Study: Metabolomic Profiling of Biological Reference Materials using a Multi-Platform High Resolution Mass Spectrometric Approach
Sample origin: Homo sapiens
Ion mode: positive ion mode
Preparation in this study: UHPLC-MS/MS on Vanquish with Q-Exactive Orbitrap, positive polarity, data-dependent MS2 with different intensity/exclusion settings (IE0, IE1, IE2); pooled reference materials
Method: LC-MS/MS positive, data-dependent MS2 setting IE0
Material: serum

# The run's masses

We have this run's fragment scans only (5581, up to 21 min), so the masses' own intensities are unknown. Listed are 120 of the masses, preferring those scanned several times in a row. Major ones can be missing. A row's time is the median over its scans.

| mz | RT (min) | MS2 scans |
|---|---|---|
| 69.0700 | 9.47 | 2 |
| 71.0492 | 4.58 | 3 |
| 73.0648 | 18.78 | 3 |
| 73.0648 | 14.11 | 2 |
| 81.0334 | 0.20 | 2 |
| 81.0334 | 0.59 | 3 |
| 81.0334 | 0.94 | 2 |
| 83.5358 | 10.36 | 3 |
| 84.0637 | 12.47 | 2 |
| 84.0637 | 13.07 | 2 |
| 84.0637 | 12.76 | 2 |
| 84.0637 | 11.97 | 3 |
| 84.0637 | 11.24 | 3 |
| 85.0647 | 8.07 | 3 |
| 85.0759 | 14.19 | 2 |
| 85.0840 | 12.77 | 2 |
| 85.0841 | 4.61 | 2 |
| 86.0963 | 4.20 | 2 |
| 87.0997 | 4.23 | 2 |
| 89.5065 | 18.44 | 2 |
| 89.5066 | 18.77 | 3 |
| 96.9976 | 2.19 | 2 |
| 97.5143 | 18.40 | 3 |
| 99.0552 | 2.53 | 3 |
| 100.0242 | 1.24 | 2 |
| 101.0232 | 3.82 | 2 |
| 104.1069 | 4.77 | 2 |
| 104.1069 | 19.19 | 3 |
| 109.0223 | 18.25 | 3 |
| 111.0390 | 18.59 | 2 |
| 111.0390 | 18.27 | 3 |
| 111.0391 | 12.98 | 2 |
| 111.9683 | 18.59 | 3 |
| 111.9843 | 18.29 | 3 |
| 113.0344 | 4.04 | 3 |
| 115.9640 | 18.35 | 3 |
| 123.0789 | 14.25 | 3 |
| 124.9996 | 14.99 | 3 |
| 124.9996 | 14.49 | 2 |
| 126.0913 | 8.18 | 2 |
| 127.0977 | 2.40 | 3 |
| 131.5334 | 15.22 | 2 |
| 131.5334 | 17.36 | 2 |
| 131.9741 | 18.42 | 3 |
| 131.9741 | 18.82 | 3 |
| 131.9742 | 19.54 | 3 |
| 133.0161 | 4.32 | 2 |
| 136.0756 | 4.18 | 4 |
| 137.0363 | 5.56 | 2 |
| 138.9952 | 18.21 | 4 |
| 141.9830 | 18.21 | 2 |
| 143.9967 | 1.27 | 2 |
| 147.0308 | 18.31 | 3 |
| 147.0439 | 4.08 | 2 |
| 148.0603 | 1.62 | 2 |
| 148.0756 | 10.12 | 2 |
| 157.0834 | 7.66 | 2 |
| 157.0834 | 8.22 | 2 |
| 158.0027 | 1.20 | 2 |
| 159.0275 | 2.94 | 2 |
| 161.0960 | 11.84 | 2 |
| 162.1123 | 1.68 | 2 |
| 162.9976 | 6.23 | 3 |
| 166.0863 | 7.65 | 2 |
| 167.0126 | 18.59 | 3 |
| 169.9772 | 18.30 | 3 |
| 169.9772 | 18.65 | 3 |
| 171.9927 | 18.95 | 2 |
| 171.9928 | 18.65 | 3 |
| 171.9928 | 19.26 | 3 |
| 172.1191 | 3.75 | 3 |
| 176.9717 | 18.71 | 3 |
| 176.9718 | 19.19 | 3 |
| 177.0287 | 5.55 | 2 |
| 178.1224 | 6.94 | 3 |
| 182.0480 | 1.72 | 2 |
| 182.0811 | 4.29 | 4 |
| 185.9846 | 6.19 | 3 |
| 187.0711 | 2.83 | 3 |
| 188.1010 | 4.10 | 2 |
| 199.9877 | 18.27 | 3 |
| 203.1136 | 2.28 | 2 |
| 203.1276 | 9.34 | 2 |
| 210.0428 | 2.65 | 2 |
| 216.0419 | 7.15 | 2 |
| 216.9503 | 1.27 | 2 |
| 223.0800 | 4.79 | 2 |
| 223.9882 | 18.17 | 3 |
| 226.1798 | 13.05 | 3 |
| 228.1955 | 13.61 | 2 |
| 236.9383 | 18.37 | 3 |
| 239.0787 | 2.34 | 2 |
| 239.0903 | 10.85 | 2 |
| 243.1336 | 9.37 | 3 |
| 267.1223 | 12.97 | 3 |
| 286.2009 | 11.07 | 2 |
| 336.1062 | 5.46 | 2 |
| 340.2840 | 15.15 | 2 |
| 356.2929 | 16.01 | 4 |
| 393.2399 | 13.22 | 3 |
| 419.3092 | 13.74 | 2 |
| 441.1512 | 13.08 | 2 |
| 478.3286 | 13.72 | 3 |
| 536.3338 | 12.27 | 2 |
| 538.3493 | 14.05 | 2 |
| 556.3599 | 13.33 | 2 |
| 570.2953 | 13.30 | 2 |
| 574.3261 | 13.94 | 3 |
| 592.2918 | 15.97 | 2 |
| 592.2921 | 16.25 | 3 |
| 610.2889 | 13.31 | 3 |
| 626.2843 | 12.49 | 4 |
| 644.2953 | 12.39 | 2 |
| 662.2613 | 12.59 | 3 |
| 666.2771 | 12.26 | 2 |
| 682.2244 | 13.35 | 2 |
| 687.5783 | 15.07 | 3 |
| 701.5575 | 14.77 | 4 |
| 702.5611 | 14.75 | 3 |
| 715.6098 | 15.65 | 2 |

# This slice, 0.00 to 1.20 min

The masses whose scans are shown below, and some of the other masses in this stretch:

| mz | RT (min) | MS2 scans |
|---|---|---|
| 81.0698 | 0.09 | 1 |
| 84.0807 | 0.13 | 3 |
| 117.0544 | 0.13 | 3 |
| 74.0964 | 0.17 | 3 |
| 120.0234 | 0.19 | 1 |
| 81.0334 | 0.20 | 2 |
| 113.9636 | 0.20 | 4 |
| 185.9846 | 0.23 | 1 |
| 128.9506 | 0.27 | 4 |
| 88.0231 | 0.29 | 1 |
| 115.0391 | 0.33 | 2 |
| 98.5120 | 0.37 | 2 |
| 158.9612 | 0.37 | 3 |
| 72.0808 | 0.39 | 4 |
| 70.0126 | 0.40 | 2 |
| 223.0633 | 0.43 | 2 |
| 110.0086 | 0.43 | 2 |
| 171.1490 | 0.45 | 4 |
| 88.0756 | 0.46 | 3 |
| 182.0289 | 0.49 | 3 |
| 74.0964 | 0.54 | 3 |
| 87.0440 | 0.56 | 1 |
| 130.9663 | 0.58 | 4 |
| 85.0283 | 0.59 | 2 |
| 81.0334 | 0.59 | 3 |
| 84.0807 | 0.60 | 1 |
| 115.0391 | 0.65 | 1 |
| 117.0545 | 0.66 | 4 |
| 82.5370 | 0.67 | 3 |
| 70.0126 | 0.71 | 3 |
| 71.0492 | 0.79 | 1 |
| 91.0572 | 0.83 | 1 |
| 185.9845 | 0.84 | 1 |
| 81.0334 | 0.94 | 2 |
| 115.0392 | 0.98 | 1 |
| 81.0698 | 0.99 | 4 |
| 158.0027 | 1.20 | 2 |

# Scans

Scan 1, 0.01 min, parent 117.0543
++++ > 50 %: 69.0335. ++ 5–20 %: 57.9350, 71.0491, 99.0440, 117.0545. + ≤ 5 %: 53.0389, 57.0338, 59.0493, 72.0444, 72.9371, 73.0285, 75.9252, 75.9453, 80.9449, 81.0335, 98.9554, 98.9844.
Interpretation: C5H9O3+; most likely C5H8O3 as [M+H]+. No structure assigned. Confidence 0.87.
Possible structures (probability): 3,7-dioxabicyclo[4.1.0]heptan-5-ol, OC1COCC2OC12 as [M+H]+ 0.05 | 2,5-Anhydro-xylitol, OCC1OCC(O)C1O as [M+H-H2O]+ 0.04 | 2-(hydroxymethyl)-2,3-dihydrofuran-3-ol, OCC1OC=CC1O as [M+H]+ 0.04 | 2,6-dioxabicyclo[3.2.0]heptan-4-ol, OC1COC2COC12 as [M+H]+ 0.03 | something else 0.84
Peaks: 117.0545 precursor | 99.0440 C5H7O2+ | 71.0491 C4H7O+ | 69.0335 C4H5O+

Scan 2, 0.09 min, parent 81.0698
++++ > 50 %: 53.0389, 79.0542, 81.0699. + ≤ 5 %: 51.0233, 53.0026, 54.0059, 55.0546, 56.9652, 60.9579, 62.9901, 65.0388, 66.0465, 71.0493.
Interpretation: Ion formula C6H9+; adduct and structure open. Confidence 0.99.
Peaks: 81.0699 precursor | 53.0389 C4H5+

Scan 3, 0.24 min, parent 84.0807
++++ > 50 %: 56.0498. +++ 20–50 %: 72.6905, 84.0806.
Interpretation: Ion formula C5H10N+; adduct and structure open. This ion alone may not settle the call. Confidence 0.98.
Peaks: 84.0806 precursor | 56.0498 C3H6N+

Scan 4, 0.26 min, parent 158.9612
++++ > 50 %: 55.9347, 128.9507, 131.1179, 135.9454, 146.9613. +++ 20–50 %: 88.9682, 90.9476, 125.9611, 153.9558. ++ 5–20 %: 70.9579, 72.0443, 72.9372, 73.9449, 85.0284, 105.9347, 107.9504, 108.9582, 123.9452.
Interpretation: Likely inorganic or metal-containing ion. Confidence 0.80.

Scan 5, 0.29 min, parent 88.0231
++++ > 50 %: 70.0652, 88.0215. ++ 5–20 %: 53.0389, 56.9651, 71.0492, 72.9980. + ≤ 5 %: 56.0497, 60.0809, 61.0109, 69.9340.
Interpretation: No formula scored well. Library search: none.

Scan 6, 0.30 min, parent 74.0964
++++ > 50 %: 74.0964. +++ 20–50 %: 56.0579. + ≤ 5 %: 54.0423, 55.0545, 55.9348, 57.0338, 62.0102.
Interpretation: Ion formula C4H12N+; adduct and structure open.

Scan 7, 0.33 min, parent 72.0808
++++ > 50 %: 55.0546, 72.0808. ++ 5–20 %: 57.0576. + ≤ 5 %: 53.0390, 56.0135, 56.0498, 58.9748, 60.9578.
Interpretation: C4H10N+; most likely C4H9N as [M+H]+. No structure assigned. Confidence 0.92.
Possible structures (probability): Pyrrolidine, C1CCNC1 as [M+H]+ 0.25 | 1-amino-2-methylpropan-2-ol, CC(C)(O)CN as [M+H-H2O]+ 0.05 | something else 0.70
Peaks: 72.0808 precursor | 56.0498 C3H6N+ | 55.0546 C4H7+

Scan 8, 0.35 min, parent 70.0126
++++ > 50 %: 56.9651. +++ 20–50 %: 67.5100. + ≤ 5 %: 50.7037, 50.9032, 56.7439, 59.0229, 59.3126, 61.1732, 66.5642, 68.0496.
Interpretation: Likely inorganic or metal-containing ion. A better scan would help confirm this. Confidence 0.78.

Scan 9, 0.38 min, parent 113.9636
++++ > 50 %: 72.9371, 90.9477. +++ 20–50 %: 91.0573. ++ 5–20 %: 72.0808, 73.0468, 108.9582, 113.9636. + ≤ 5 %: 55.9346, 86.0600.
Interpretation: Probably not a sample metabolite as such: iron adduct ion, FeC2H4NO+. Confidence 0.97.

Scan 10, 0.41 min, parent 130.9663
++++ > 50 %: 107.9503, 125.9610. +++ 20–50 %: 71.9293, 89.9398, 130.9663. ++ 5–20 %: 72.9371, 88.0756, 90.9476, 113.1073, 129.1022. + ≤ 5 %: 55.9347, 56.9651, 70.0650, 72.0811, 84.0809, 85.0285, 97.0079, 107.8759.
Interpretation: Likely inorganic or metal-containing ion. Confidence 0.80.

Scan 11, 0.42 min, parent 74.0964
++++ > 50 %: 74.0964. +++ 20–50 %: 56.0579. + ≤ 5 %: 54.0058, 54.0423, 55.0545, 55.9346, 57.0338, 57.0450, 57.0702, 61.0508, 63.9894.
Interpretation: Ion formula C4H12N+; adduct and structure open.

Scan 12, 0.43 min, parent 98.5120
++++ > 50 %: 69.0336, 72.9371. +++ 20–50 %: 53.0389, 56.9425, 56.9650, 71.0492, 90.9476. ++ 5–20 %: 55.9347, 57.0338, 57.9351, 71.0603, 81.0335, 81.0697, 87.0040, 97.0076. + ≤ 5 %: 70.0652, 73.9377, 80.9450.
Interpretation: No formula scored well. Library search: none.

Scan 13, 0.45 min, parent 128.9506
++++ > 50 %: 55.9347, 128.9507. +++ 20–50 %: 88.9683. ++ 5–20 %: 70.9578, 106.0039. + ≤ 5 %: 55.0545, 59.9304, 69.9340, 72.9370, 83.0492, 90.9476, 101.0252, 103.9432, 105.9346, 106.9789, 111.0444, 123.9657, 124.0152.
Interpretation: Likely inorganic or metal-containing ion. Confidence 0.80.

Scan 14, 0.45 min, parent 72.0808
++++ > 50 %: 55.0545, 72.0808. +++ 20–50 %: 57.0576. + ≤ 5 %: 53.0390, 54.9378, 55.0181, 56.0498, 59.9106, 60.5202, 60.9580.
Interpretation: C4H10N+; most likely C4H9N as [M+H]+. No structure assigned. Confidence 0.92.
Possible structures (probability): Pyrrolidine, C1CCNC1 as [M+H]+ 0.25 | 1-amino-2-methylpropan-2-ol, CC(C)(O)CN as [M+H-H2O]+ 0.05 | something else 0.70
Peaks: 72.0808 precursor | 55.0545 C4H7+

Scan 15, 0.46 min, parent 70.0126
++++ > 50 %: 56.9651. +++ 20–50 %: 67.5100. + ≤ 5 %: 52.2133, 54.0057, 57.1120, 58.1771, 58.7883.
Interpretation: Likely inorganic or metal-containing ion. A better scan would help confirm this. Confidence 0.78.

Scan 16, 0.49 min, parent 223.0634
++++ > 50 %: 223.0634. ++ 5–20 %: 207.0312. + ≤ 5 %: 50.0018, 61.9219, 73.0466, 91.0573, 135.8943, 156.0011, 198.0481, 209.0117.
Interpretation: Likely siloxane background ion. Confidence 0.95.

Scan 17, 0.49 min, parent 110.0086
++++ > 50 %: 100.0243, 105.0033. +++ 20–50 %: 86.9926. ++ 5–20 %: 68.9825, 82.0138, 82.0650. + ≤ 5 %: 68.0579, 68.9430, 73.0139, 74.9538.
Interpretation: Probably not a sample metabolite as such: magnesium adduct ion, MgC3H4NO2+. Confidence 0.96.

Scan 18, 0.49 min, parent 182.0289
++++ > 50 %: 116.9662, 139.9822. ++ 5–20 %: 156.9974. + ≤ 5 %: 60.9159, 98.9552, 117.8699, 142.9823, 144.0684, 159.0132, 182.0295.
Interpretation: Likely inorganic or metal-containing ion. Confidence 0.80.

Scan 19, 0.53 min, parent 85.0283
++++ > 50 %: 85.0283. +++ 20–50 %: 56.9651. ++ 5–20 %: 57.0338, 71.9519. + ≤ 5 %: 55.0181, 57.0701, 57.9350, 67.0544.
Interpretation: C4H5O2+; most likely C4H4O2 as [M+H]+. No structure assigned.

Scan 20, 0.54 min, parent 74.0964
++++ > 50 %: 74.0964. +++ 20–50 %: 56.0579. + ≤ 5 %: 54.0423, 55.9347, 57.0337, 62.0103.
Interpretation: Ion formula C4H12N+; adduct and structure open.

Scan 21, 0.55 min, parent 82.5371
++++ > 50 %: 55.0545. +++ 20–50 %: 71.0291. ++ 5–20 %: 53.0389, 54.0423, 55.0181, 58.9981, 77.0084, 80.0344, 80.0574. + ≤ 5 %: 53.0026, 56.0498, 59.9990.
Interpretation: No formula scored well. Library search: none.

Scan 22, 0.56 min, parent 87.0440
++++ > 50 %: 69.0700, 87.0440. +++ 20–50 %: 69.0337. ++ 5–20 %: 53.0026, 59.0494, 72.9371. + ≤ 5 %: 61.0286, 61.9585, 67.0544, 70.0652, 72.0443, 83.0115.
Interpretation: Ion formula C4H7O2+; adduct and structure open. A better scan would help confirm this.

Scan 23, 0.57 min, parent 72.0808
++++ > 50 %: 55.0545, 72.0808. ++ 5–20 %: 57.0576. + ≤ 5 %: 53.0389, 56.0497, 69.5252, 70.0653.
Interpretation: Ion formula C4H10N+; adduct and structure open. Confidence 1.00.
Peaks: 72.0808 precursor | 56.0497 C3H6N+ | 55.0545 C4H7+

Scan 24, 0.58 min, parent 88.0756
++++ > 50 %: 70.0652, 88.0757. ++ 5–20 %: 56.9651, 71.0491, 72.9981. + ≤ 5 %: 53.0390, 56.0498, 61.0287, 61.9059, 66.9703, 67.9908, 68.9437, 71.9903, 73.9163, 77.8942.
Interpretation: Ion formula probably C4H10NO+. This ion alone may not settle the call. Confidence 0.85.
Peaks: 88.0757 precursor | 71.0491 C4H7O+ | 70.0652 C4H8N+ | 56.0498 C3H6N+ | 53.0390 C4H5+

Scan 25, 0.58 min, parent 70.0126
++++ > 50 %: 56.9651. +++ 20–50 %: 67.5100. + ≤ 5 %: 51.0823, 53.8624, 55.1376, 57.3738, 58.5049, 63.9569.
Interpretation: Likely inorganic or metal-containing ion. A better scan would help confirm this. Confidence 0.78.

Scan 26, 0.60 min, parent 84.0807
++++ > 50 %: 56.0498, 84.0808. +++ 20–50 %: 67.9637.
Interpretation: Ion formula C5H10N+; adduct and structure open. A better scan would help confirm this. Confidence 0.98.
Peaks: 84.0808 precursor | 56.0498 C3H6N+

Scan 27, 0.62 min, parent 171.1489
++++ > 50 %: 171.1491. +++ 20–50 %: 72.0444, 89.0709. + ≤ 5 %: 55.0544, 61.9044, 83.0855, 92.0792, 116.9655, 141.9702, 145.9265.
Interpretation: C9H19N2O+; most likely C9H18N2O as [M+H]+. No structure assigned. Confidence 0.90.
Possible structures for C9H18N2O [M+H]+ (probability): 3-Cyclohexyl-1,1-dimethylurea, CN(C)C(=O)NC1CCCCC1 0.28 | something else 0.72
Peaks: 171.1491 precursor | 89.0709 C3H9N2O+ | 83.0855 C6H11+ | 72.0444 C3H6NO+

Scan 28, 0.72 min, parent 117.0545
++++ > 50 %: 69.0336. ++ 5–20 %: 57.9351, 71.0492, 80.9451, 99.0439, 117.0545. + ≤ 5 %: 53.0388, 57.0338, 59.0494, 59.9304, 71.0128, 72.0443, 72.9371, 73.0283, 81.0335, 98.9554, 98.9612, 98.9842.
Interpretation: C5H9O3+; most likely C5H8O3 as [M+H]+. No structure assigned. Confidence 0.87.
Possible structures (probability): 3,7-dioxabicyclo[4.1.0]heptan-5-ol, OC1COCC2OC12 as [M+H]+ 0.05 | 2,5-Anhydro-xylitol, OCC1OCC(O)C1O as [M+H-H2O]+ 0.04 | 2-(hydroxymethyl)-2,3-dihydrofuran-3-ol, OCC1OC=CC1O as [M+H]+ 0.04 | 2,6-dioxabicyclo[3.2.0]heptan-4-ol, OC1COC2COC12 as [M+H]+ 0.03 | something else 0.84
Peaks: 117.0545 precursor | 99.0439 C5H7O2+ | 71.0492 C4H7O+ | 69.0336 C4H5O+

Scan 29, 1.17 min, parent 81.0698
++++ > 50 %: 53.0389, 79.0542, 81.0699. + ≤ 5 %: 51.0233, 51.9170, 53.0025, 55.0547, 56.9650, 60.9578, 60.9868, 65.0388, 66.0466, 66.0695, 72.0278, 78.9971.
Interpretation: Ion formula C6H9+; adduct and structure open. Confidence 0.99.
Peaks: 81.0699 precursor | 53.0389 C4H5+

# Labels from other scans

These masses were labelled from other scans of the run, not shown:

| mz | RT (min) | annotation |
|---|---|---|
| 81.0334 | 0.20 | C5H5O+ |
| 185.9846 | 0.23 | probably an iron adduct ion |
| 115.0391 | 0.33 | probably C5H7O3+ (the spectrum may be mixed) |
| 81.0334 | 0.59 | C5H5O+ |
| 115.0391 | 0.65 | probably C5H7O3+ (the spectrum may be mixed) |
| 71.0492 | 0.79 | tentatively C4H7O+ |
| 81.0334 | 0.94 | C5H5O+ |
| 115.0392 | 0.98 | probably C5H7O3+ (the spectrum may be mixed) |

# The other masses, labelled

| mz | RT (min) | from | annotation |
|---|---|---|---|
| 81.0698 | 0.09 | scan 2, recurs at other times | C6H9+ (perhaps background, or a peak's tail) |
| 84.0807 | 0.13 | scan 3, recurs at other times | probably C5H10N+ (perhaps background, or a peak's tail) |
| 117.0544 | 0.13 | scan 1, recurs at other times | probably C5H8O3 [M+H]+ (perhaps background, or a peak's tail) |
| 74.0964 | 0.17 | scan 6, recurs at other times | probably C4H12N+ (perhaps background, or a peak's tail) |
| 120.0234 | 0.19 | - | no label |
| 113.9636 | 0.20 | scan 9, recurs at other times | probably an iron adduct ion (perhaps background, or a peak's tail) |
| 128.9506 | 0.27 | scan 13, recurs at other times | probably an inorganic or metal-containing ion (perhaps background, or a peak's tail) |
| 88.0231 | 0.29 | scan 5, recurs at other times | no label (perhaps background, or a peak's tail) |
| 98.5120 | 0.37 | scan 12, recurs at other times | no label (perhaps background, or a peak's tail) |
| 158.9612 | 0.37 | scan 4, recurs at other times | probably an inorganic or metal-containing ion (perhaps background, or a peak's tail) |
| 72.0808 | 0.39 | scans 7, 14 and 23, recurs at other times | probably C4H9N [M+H]+ (perhaps background, or a peak's tail) |
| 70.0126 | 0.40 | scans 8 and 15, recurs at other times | probably an inorganic or metal-containing ion (perhaps background, or a peak's tail) |
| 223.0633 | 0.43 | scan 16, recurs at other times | probably a siloxane background ion (perhaps background, or a peak's tail) |
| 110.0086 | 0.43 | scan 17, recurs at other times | probably a magnesium adduct ion (perhaps background, or a peak's tail) |
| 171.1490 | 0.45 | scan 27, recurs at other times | probably C9H18N2O [M+H]+ (perhaps background, or a peak's tail) |
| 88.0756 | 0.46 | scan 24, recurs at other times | tentatively C4H10NO+ (perhaps background, or a peak's tail) |
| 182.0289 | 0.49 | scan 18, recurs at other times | probably an inorganic or metal-containing ion (perhaps background, or a peak's tail) |
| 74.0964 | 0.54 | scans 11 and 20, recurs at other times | probably C4H12N+ (perhaps background, or a peak's tail) |
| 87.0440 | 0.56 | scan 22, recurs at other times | probably C4H7O2+ (perhaps background, or a peak's tail) |
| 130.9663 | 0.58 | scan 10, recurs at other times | probably an inorganic or metal-containing ion (perhaps background, or a peak's tail) |
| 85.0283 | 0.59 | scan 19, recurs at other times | probably C4H4O2 [M+H]+ (perhaps background, or a peak's tail) |
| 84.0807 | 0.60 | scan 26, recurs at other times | probably C5H10N+ (perhaps background, or a peak's tail) |
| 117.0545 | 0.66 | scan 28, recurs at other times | probably C5H8O3 [M+H]+ (perhaps background, or a peak's tail) |
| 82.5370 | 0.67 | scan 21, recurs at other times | no label (perhaps background, or a peak's tail) |
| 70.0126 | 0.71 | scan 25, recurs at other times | probably an inorganic or metal-containing ion (perhaps background, or a peak's tail) |
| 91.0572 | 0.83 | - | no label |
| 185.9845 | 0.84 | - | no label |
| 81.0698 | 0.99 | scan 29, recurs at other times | C6H9+ (perhaps background, or a peak's tail) |
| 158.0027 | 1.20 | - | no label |